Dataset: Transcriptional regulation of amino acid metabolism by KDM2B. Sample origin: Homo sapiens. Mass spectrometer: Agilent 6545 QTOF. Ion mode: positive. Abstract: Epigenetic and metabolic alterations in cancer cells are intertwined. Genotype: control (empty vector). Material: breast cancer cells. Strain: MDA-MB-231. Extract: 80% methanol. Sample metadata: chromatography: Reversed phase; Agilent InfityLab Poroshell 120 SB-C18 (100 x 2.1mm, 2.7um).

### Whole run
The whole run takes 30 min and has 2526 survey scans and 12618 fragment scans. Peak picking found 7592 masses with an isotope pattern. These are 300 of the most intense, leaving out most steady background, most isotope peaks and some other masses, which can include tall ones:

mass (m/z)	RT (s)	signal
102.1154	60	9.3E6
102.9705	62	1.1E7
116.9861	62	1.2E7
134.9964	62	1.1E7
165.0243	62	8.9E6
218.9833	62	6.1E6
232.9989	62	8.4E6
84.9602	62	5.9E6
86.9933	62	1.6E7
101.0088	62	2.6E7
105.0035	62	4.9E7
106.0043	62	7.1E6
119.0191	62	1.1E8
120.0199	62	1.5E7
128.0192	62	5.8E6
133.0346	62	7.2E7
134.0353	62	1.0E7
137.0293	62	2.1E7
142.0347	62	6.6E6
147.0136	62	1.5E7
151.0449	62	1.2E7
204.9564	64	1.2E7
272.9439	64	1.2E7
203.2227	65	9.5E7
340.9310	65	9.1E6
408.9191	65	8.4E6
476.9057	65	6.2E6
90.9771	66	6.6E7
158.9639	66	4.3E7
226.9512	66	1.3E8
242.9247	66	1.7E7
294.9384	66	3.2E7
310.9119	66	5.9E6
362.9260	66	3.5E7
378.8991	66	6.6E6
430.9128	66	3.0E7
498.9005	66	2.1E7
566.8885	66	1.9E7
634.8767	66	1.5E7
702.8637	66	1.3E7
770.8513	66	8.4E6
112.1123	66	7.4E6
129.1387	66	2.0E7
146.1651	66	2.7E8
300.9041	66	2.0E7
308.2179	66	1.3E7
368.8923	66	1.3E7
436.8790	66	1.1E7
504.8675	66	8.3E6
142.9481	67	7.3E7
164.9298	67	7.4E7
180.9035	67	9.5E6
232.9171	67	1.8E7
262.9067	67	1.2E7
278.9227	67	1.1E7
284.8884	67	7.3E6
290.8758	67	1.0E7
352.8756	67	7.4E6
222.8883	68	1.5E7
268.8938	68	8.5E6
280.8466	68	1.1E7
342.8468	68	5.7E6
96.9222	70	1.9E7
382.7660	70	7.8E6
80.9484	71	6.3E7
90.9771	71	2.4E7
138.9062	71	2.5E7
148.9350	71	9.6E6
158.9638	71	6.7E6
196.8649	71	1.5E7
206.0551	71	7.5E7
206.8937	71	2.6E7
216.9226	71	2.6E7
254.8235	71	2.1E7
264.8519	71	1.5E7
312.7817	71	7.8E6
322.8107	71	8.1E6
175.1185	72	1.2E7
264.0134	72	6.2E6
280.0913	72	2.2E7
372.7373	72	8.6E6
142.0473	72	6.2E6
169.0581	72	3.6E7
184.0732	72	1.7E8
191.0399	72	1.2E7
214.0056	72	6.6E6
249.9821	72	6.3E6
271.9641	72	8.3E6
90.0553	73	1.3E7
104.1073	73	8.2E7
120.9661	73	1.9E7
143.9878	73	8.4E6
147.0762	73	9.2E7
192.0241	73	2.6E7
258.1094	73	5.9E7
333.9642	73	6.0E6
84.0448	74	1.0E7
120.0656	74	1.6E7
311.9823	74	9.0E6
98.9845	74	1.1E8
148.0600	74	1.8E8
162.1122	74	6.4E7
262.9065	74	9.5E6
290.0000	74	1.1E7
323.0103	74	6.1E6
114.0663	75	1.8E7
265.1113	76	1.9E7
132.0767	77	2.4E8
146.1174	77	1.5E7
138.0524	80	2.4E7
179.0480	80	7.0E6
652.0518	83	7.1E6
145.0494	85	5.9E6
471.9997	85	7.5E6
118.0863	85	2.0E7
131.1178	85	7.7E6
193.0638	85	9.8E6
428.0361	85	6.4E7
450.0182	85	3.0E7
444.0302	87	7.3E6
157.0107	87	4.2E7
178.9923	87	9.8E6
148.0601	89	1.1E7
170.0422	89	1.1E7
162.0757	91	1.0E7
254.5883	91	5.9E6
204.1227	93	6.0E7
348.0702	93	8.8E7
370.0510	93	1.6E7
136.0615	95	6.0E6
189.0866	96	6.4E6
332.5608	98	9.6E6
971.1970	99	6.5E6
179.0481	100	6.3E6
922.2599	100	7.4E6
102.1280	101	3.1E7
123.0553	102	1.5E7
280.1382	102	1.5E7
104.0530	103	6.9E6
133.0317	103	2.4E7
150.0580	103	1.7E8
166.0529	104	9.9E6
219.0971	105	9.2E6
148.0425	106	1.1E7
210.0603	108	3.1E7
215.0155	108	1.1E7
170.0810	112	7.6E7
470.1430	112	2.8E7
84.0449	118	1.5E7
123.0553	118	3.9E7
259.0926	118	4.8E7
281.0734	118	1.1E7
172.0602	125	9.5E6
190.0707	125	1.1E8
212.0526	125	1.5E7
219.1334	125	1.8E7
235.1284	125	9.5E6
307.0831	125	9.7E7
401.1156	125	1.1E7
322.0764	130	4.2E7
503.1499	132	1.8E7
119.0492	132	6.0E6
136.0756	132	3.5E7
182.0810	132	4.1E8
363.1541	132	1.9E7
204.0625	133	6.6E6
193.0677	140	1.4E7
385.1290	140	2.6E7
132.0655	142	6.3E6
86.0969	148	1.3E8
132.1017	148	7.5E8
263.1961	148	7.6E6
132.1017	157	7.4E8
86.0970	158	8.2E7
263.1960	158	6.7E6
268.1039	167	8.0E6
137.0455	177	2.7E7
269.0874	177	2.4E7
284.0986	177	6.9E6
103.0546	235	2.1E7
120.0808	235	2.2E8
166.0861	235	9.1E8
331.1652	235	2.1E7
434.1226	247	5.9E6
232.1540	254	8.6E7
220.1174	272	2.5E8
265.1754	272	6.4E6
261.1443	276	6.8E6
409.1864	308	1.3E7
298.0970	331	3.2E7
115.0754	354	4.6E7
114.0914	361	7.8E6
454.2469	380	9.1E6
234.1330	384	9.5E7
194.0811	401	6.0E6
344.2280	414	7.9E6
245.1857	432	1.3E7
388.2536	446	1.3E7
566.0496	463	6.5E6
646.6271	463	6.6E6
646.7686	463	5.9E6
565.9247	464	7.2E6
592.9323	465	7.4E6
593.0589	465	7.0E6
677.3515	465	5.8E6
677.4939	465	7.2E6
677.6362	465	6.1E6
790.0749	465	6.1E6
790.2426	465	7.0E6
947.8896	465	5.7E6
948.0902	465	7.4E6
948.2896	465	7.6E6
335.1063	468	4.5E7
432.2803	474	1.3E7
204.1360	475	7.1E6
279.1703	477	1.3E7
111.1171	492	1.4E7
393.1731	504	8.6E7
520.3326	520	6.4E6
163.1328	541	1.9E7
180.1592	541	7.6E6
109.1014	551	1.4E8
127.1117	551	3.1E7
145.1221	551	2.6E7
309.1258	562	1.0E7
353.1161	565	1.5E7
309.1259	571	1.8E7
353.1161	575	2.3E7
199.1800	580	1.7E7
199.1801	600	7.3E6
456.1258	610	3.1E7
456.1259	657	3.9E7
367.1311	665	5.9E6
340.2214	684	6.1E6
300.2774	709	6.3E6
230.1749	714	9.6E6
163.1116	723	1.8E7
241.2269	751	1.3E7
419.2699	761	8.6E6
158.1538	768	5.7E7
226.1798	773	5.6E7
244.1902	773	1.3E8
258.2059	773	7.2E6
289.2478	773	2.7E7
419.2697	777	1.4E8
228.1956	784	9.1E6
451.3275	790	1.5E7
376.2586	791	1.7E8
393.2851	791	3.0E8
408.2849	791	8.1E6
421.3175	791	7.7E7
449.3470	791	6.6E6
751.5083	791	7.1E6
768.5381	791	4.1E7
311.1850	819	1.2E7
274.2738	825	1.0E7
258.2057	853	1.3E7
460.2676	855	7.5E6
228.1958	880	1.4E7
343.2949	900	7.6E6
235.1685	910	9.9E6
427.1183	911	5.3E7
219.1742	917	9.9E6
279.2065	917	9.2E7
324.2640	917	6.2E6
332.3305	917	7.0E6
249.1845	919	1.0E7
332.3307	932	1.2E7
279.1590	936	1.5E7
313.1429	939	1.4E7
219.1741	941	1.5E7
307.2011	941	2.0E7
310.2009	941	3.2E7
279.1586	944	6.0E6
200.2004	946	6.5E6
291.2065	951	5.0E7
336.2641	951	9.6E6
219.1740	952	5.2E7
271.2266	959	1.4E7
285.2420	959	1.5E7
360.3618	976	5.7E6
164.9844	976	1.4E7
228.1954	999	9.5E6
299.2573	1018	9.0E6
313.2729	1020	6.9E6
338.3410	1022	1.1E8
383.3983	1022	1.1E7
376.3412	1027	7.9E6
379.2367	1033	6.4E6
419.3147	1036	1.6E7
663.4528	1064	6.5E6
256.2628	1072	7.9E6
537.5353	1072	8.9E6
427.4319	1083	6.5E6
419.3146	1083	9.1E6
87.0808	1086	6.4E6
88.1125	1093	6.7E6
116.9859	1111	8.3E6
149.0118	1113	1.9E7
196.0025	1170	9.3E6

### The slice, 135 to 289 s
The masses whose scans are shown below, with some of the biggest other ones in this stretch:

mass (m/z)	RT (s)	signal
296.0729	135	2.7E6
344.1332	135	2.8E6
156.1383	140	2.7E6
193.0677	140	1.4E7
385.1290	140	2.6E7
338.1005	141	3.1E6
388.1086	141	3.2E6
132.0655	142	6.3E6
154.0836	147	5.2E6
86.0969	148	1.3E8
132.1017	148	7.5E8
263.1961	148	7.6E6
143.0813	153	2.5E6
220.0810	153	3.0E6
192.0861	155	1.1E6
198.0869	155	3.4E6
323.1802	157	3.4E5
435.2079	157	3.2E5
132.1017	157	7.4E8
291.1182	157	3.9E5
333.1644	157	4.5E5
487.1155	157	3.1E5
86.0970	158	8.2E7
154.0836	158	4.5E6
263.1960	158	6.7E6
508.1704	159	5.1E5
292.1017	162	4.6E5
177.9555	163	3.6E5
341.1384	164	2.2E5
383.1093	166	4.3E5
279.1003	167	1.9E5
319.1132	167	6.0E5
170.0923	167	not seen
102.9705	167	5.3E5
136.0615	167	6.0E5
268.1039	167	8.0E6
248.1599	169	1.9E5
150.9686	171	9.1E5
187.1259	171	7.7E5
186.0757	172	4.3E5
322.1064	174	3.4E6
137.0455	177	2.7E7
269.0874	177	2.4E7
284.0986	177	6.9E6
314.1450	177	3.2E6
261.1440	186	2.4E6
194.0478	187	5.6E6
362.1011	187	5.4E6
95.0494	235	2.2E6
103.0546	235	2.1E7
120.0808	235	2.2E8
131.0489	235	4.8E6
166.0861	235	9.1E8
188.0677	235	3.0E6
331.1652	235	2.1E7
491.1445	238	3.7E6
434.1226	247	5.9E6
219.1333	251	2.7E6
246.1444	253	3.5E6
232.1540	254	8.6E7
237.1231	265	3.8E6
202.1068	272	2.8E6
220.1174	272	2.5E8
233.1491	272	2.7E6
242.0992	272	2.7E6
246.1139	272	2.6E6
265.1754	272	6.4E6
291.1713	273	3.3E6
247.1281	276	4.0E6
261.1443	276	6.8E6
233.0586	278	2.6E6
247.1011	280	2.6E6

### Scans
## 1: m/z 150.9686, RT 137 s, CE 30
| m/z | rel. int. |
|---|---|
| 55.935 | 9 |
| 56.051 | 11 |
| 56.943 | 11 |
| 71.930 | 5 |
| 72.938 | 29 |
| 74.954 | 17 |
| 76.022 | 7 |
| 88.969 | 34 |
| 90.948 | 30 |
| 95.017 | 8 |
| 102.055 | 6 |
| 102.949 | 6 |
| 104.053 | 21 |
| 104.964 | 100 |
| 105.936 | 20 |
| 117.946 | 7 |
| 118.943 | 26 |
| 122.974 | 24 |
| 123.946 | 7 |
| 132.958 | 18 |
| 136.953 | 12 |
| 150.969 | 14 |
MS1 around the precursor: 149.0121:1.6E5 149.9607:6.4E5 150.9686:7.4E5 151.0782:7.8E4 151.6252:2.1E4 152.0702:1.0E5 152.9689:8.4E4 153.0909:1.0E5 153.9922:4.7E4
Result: Likely inorganic or metal-containing ion.

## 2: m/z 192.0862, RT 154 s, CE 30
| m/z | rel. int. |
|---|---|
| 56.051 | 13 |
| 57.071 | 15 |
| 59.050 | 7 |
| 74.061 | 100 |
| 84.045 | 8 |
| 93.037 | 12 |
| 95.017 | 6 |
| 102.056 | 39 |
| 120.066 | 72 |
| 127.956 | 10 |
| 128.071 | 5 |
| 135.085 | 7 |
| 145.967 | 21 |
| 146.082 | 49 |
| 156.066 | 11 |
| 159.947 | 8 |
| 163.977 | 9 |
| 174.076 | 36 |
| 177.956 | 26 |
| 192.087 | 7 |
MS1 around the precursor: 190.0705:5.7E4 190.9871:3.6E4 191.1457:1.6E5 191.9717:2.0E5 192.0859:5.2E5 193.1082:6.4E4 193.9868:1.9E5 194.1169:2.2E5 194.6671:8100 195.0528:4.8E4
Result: C7H14NO5+; most likely C7H13NO5 as [M+H]+. No structure assigned. Class: Carboxylic acids and derivatives.
Structure candidates for C7H13NO5 [M+H]+, most likely first: N-lactoylthreonine, CC(O)C(=O)NC(C(=O)O)C(C)O, p=0.17; not listed, p=0.83
Peak assignments: 192.087: precursor; 174.076: C7H12NO4+ loss of H2O; 156.066: C7H10NO3+ loss of 2 H2O; 146.082: C6H12NO3+ loss of CH2O2; 128.071: C6H10NO2+ loss of CH2O2 + H2O; 120.066: C4H10NO3+ loss of C3H4O2; 102.056: C4H8NO2+ loss of C3H6O3; 84.045: C4H6NO+; 74.061: C3H8NO+; 59.050: C3H7O+; 57.071: C4H9+; 56.051: C3H6N+

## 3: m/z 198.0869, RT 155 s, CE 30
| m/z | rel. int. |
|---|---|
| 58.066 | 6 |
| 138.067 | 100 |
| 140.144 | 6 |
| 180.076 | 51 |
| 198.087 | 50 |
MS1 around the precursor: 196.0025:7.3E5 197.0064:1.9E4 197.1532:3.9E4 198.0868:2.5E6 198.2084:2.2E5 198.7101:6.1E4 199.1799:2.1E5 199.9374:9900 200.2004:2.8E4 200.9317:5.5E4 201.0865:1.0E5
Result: C8H12N3O3+; most likely C8H11N3O3 as [M+H]+. No structure assigned.
Structure candidates for C8H11N3O3 [M+H]+, most likely first: 3-(2-acetamido-1H-imidazol-5-yl)propanoic acid, CC(=O)Nc1ncc(CCC(=O)O)[nH]1, p=0.49; not listed, p=0.51
Peak assignments: 198.087: precursor; 138.067: C6H8N3O+ loss of C2H4O2; 58.066: C3H8N+

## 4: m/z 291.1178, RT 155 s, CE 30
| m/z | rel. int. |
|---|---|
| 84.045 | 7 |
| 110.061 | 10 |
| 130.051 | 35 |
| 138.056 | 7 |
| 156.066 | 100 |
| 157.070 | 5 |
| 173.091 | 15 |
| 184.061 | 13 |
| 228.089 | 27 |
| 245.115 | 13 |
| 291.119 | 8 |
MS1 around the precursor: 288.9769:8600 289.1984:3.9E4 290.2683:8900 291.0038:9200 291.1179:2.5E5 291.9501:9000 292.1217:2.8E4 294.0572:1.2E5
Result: C11H19N2O7+; most likely C11H18N2O7 as [M+H]+. No structure assigned. Class: Carboxylic acids and derivatives.
Peak assignments: 291.119: precursor; 184.061: C8H10NO4+; 156.066: C7H10NO3+; 138.056: C7H8NO2+; 130.051: C5H8NO3+; 110.061: C6H8NO+; 84.045: C4H6NO+

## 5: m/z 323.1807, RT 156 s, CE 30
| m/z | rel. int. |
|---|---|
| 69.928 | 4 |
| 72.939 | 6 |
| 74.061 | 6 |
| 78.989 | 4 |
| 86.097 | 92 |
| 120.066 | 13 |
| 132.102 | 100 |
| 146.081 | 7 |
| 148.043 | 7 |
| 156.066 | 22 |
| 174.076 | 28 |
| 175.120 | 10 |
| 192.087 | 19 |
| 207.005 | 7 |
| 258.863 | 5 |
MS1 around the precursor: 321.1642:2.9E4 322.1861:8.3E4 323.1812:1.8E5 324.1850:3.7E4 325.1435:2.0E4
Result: Low-mass fragments fit 120.066 C4H10NO3+, 86.097 C5H12N+, 74.061 C3H8NO+.

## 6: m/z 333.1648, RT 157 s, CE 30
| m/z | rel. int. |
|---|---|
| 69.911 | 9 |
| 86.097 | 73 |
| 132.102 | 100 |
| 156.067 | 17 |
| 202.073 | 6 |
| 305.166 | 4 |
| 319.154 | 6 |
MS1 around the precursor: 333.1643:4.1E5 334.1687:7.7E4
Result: C14H25N2O7+; most likely C14H24N2O7 as [M+H]+. No structure assigned. Class: Carboxylic acids and derivatives.
Peak assignments: 202.073: C8H12NO5+; 156.067: C7H10NO3+; 132.102: C6H14NO2+; 86.097: C5H12N+

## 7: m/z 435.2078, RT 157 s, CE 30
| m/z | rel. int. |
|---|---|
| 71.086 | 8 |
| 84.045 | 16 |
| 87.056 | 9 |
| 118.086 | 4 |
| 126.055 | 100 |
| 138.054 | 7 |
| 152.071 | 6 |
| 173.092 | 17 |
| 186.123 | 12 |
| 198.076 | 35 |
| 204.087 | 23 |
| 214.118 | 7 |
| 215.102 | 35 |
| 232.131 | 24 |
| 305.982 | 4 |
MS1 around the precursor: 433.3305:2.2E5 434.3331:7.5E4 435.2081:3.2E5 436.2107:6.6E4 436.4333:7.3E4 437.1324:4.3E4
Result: C17H31N4O9+; most likely C17H30N4O9 as [M+H]+. No structure assigned.
Structure candidates for C17H30N4O9 [M+H]+, most likely first: CC(=O)NC1C(NC(=O)CC(N)C(=O)NC(C(=O)O)C(C)C)OC(CO)C(O)C1O (in silico), p=0.19; not listed, p=0.81
Peak assignments: 232.131: C9H18N3O4+; 204.087: C8H14NO5+; 198.076: C9H12NO4+; 186.123: C8H16N3O2+; 152.071: C8H10NO2+; 126.055: C6H8NO2+; 87.056: C3H7N2O+; 84.045: C4H6NO+; 71.086: C5H11+

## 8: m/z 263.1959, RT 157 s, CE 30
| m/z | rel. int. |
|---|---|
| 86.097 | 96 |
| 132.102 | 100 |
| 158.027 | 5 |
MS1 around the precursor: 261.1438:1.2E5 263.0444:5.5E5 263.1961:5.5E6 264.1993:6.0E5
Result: Ion formula C12H27N2O4+; adduct and structure open. Class: Carboxylic acids and derivatives.
Peak assignments: 132.102: C6H14NO2+; 86.097: C5H12N+

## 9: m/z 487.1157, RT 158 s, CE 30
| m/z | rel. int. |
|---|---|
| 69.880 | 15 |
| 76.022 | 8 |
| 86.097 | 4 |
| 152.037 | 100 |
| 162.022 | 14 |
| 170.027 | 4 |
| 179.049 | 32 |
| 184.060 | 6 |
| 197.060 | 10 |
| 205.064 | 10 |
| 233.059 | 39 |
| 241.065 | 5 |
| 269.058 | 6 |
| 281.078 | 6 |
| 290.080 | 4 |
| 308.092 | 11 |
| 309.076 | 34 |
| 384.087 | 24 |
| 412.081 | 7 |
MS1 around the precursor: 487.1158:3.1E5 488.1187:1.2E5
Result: Candidate ion formulas, none certain: C23H23N2O8S+, score 0.47.

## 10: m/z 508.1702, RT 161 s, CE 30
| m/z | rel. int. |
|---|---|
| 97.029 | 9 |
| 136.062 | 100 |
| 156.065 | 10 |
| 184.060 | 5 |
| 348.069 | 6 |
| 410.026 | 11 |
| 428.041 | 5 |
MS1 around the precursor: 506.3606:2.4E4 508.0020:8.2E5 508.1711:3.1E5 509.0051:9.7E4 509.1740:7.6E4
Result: Low-mass fragments fit 136.062 C5H6N5+, 97.029 C5H5O2+. The spectrum may be mixed.

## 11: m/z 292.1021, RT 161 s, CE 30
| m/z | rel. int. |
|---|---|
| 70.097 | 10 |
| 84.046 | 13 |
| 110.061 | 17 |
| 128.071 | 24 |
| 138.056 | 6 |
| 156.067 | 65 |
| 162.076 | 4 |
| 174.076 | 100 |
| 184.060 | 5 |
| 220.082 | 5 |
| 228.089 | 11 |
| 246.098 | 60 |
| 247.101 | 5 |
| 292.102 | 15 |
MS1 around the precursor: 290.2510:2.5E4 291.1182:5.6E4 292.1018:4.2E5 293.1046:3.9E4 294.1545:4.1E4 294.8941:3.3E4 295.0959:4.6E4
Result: Ion formula C11H18NO8+; adduct and structure open. Class: Carboxylic acids and derivatives.
Peak assignments: 292.102: precursor; 246.098: C10H16NO6+ loss of CH2O2; 220.082: C8H14NO6+ loss of C3H4O2; 184.060: C8H10NO4+; 174.076: C7H12NO4+; 162.076: C6H12NO4+; 156.067: C7H10NO3+; 138.056: C7H8NO2+; 128.071: C6H10NO2+; 110.061: C6H8NO+; 84.046: C4H6NO+

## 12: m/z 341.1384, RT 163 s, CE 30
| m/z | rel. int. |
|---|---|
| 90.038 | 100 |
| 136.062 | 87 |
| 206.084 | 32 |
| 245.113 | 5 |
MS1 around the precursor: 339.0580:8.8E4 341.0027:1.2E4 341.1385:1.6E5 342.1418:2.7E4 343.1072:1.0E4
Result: Tentatively S-Adenosyl-3-thiopropylamine, NCCCSCC1OC(n2cnc3c(N)ncnc32)C(O)C1O (C13H20N6O3S, [M+H]+). Class: 5'-deoxyribonucleosides.
Structure candidates for C13H20N6O3S [M+H]+, most likely first: S-Adenosyl-3-thiopropylamine, NCCCSCC1OC(n2cnc3c(N)ncnc32)C(O)C1O, p=0.64; not listed, p=0.36
Peak assignments: 136.062: C5H6N5+; 90.038: C3H8NS+

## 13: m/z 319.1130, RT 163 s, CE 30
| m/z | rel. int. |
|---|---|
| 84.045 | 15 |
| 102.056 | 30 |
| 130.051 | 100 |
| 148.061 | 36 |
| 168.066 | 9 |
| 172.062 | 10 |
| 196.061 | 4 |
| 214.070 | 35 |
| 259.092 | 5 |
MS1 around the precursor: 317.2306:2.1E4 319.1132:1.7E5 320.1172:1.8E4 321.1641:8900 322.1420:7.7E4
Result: C12H19N2O8+; most likely C12H18N2O8 as [M+H]+. No structure assigned.
Structure candidates for C12H18N2O8 [M+H]+, most likely first: CC(=O)NC(CCC(=O)NC(CCC(=O)O)C(=O)O)C(=O)O (in silico), p=0.19; CC(=O)NC(CCC(=O)O)C(=O)NC(CCC(=O)O)C(=O)O, p=0.04; not listed, p=0.77
Peak assignments: 196.061: C9H10NO4+; 172.062: C7H10NO4+; 168.066: C8H10NO3+; 148.061: C5H10NO4+; 130.051: C5H8NO3+; 102.056: C4H8NO2+; 84.045: C4H6NO+

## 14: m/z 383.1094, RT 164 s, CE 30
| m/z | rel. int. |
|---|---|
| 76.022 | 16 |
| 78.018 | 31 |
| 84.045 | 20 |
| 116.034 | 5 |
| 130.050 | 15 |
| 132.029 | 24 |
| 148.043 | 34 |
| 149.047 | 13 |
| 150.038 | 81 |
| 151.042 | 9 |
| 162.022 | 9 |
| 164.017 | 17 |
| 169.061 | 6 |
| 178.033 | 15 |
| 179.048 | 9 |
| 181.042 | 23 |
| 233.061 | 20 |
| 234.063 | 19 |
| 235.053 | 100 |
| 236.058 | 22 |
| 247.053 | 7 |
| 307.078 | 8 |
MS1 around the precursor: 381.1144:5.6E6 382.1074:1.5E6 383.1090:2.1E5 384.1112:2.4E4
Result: Low-mass fragments fit 130.050 C5H8NO3+, 84.045 C4H6NO+.

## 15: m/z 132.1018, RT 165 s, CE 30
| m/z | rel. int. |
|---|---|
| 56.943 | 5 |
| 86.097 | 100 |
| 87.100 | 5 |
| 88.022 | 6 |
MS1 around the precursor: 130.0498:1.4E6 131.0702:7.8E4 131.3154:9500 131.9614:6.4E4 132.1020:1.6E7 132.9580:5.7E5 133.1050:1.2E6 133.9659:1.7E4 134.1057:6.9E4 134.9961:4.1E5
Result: Ion formula C6H14NO2+; adduct and structure open. Class: Carboxylic acids and derivatives. May be an in-source fragment.
Peak assignments: 86.097: C5H12N+ loss of CH2O2

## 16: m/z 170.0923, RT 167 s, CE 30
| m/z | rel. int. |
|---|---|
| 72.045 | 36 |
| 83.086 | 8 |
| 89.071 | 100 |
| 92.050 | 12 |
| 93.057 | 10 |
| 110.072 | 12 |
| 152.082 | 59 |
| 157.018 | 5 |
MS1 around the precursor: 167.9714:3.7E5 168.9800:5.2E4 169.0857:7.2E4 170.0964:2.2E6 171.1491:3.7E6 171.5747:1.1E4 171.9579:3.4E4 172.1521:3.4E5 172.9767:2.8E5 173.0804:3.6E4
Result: Candidate ion formulas, none certain: C7H12N3O2+, score 0.83. The first would be C7H11N3O2 as [M+H]+. Under C7H12N3O2+: fragment formulas: 152.082 C7H10N3O+, 110.072 C5H8N3+, 92.050 C6H6N+, 89.071 C3H9N2O+, 83.086 C6H11+, 72.045 C3H6NO+. Neutral losses: H2O to 152.082, C2H4O2 to 110.072.

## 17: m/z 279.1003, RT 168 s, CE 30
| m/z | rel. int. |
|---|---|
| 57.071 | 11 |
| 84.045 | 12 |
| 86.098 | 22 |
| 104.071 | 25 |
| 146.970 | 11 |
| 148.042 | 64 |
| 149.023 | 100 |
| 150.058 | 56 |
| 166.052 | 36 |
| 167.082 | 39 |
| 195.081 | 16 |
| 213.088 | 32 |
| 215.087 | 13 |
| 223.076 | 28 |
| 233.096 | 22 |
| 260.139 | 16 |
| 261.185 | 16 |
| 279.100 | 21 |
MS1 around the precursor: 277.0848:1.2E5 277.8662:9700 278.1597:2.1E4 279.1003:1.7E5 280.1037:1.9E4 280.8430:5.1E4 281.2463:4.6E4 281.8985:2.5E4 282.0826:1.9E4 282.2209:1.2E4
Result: Tentatively gamma-Glutamylmethionine, CSCCC(NC(=O)CCC(N)C(=O)O)C(=O)O or a related isomer (C10H18N2O5S, [M+H]+). This spectrum alone may not be enough to confirm it.
Structure candidates for C10H18N2O5S [M+H]+, most likely first: gamma-Glutamylmethionine, CSCCC(NC(=O)CCC(N)C(=O)O)C(=O)O, p=0.38; not listed, p=0.62
Peak assignments: 279.100: precursor; 233.096: C9H17N2O3S+ loss of CH2O2; 223.076: C7H15N2O4S+ loss of C3H4O; 213.088: C9H13N2O4+; 195.081: C6H15N2O3S+ loss of C4H4O2; 167.082: C8H11N2O2+; 150.058: C5H12NO2S+; 149.023: C8H5O3+; 148.042: C5H10NO2S+; 104.071: C4H10NO2+; 86.098: C5H12N+; 84.045: C4H6NO+; 57.071: C4H9+

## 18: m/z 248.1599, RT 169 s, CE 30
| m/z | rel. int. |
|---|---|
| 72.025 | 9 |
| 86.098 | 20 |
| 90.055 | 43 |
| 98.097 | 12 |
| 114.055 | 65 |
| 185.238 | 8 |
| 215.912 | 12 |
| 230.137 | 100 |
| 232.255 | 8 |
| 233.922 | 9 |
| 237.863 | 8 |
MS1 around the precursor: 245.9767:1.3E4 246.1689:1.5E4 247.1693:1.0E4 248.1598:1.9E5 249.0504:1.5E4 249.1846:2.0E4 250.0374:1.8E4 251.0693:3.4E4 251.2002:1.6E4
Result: Low-mass fragments fit 114.055 C5H8NO2+, 98.097 C6H12N+, 90.055 C3H8NO2+.

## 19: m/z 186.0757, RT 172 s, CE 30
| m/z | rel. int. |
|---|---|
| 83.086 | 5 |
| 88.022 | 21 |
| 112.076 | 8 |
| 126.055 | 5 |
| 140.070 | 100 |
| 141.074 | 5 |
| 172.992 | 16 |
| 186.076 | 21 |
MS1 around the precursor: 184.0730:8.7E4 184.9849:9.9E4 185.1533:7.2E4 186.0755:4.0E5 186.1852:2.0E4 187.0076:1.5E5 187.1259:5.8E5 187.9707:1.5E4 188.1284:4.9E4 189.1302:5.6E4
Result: Ion formula probably C8H12NO4+. May be an in-source fragment.

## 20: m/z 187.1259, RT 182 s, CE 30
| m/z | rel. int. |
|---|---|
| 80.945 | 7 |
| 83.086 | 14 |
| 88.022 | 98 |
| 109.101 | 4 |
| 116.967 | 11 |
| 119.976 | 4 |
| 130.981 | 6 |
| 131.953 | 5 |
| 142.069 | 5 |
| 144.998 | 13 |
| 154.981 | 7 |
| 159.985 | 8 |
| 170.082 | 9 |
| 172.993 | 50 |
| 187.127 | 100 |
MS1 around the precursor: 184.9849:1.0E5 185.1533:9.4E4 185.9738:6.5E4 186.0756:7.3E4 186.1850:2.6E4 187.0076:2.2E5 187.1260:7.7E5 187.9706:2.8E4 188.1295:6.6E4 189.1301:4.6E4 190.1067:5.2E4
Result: C9H19N2S+; most likely C9H18N2S as [M+H]+. No structure assigned.
Structure candidates for C9H18N2S [M+H]+, most likely first: 3-cyclohexyl-1,1-dimethylthiourea, CN(C)C(=S)NC1CCCCC1, p=0.35; not listed, p=0.65
Peak assignments: 187.127: precursor; 142.069: C7H12NS+ loss of C2H7N; 109.101: C8H13+ loss of CH6N2S; 88.022: C3H6NS+ loss of C6H13N; 83.086: C6H11+

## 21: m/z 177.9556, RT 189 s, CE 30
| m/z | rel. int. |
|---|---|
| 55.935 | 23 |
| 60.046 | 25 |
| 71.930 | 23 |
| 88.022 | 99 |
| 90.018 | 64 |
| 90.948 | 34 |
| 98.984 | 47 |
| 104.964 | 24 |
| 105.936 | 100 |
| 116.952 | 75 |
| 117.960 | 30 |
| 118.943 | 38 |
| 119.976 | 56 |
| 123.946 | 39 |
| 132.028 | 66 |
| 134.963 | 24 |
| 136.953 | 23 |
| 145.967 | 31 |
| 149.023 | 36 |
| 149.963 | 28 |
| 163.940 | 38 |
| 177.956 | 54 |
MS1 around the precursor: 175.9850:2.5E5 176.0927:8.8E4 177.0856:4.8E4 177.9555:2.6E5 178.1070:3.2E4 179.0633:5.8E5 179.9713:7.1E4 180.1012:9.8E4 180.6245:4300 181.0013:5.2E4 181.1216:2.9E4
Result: Likely inorganic or metal-containing ion.

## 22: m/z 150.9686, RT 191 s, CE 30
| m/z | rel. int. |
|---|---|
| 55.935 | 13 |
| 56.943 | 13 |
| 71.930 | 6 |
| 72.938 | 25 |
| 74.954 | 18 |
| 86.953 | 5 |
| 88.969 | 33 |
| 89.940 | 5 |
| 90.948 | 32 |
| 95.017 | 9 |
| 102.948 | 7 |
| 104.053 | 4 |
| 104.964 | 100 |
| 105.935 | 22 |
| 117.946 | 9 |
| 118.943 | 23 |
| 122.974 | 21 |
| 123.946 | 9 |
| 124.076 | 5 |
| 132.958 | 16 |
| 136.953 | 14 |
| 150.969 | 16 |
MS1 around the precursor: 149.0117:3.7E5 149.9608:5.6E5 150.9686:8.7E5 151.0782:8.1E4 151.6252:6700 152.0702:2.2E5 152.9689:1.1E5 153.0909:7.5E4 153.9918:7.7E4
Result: Likely inorganic or metal-containing ion.

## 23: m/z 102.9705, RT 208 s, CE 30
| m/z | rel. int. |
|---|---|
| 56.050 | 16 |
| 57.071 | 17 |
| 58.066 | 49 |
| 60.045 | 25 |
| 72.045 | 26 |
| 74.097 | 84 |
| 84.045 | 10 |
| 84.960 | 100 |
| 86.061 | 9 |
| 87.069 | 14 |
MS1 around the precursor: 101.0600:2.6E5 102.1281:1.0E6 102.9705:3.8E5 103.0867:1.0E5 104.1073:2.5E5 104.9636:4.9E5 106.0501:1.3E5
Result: Neutral losses: H2O to 84.960.

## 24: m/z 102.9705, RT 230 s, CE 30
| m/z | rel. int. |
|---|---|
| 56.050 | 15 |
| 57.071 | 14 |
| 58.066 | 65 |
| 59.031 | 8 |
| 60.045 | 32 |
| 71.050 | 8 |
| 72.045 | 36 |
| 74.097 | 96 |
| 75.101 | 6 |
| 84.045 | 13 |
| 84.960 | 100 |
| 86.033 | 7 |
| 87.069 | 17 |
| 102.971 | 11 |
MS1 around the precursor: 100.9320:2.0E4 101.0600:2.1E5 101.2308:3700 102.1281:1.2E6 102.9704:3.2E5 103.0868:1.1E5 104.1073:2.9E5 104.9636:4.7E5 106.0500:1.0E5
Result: Neutral losses: H2O to 84.960.

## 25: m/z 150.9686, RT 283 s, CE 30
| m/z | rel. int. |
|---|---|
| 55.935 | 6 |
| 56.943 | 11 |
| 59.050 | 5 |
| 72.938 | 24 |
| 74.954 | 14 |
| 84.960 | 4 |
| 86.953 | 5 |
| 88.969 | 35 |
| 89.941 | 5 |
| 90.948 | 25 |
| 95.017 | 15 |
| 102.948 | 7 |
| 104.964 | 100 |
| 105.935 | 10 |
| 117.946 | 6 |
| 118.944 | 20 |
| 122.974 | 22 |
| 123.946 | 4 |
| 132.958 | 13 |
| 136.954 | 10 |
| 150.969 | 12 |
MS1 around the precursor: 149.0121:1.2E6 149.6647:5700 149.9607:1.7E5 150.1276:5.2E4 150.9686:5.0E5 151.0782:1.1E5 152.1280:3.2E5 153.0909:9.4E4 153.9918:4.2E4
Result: Likely inorganic or metal-containing ion.

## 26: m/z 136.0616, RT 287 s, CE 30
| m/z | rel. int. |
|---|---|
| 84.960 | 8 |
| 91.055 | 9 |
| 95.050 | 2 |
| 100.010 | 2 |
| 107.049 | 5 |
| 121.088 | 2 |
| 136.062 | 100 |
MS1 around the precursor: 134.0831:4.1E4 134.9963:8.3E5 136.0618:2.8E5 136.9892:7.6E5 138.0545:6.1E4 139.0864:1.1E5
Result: Ion formula probably C5H6N5+. May be an in-source fragment.

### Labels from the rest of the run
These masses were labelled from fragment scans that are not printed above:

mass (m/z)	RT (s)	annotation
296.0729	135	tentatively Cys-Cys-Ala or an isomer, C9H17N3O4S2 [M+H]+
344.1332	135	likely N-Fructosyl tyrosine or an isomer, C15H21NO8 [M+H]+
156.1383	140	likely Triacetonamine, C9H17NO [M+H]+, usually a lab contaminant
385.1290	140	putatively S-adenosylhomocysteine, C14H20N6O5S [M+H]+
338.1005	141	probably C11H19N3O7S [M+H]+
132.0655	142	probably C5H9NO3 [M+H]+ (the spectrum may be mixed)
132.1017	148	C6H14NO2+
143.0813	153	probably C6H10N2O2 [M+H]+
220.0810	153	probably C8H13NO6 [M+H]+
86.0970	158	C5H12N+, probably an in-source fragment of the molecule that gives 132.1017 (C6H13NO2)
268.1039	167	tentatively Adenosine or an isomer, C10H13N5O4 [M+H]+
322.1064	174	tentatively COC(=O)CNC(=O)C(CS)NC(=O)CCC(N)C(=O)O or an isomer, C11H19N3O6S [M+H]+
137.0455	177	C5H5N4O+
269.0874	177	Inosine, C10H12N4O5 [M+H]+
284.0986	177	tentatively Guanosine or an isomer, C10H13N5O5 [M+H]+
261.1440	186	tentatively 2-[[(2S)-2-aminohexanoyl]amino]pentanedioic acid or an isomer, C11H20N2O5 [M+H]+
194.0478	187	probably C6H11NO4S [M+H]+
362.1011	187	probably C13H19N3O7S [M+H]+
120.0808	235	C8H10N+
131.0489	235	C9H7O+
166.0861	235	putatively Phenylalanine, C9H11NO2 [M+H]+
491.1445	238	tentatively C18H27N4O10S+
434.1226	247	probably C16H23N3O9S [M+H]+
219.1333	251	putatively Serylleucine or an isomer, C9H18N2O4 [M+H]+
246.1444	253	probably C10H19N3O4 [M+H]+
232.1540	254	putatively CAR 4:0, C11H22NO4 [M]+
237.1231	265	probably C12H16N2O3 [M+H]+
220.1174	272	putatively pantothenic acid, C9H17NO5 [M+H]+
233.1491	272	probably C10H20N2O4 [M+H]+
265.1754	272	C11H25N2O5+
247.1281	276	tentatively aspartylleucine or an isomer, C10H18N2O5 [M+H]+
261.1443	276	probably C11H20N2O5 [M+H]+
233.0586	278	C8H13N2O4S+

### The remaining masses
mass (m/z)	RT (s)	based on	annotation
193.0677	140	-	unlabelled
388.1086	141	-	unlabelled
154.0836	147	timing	probably [M+Na]+ of the molecule that gives 132.1017 (C6H13NO2)
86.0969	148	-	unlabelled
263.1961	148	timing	probably [2M+H]+ of the molecule that gives 132.1017 (C6H13NO2)
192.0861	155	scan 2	probably C7H13NO5 [M+H]+
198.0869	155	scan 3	probably C8H11N3O3 [M+H]+
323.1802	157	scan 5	unlabelled
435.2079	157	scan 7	probably C17H30N4O9 [M+H]+
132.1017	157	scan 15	C6H14NO2+, which with 154.0836, 263.1960 and 86.0970 fits [M+H]+ of C6H13NO2
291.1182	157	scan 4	probably C11H18N2O7 [M+H]+
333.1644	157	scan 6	probably C14H24N2O7 [M+H]+
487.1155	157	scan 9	unlabelled
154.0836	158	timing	probably [M+Na]+ of the molecule that gives 132.1017 (C6H13NO2)
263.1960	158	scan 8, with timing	probably [2M+H]+ of the molecule that gives 132.1017 (C6H13NO2)
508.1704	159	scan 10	unlabelled
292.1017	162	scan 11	C11H18NO8+
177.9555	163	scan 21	probably an inorganic or metal-containing ion
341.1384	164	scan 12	tentatively S-Adenosyl-3-thiopropylamine, C13H20N6O3S [M+H]+
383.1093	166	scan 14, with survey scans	probably an isotope peak of 380.1122
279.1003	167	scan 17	tentatively gamma-Glutamylmethionine or an isomer, C10H18N2O5S [M+H]+
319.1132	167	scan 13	probably C12H18N2O8 [M+H]+
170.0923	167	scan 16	unlabelled
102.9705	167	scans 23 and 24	unlabelled
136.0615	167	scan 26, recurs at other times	tentatively C5H6N5+ (perhaps background, or a peak's tail)
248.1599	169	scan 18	unlabelled
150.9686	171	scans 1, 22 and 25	probably an inorganic or metal-containing ion
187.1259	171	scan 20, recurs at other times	probably C9H18N2S [M+H]+ (perhaps background, or a peak's tail)
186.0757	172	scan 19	tentatively C8H12NO4+
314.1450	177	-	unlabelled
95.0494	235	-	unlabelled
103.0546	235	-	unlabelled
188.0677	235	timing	probably [M+Na]+ of the molecule that gives 166.0861 (putatively Phenylalanine)
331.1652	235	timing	probably [2M+H]+ of the molecule that gives 166.0861 (putatively Phenylalanine)
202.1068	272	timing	probably [M+H-H2O]+ of the molecule that gives 220.1174 (putatively pantothenic acid)
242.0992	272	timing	probably [M+Na]+ of the molecule that gives 220.1174 (putatively pantothenic acid)
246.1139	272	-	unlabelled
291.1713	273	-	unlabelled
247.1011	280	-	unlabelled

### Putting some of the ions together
- At 148 s, 3 masses probably come from one molecule, C6H13NO2: 132.1017 [M+H]+, 154.0836 [M+Na]+ and 263.1961 [2M+H]+.
- At 157 s, 4 masses probably come from one molecule, C6H13NO2: 132.1017 [M+H]+, 154.0836 [M+Na]+, 263.1960 [2M+H]+ and 86.0970 fragment.
- At 235 s, 3 masses probably come from one molecule, putatively Phenylalanine (C9H11NO2): 166.0861 [M+H]+, 188.0677 [M+Na]+ and 331.1652 [2M+H]+.
- At 272 s, 3 masses probably come from one molecule, putatively pantothenic acid (C9H17NO5): 220.1174 [M+H]+, 242.0992 [M+Na]+ and 202.1068 [M+H-H2O]+.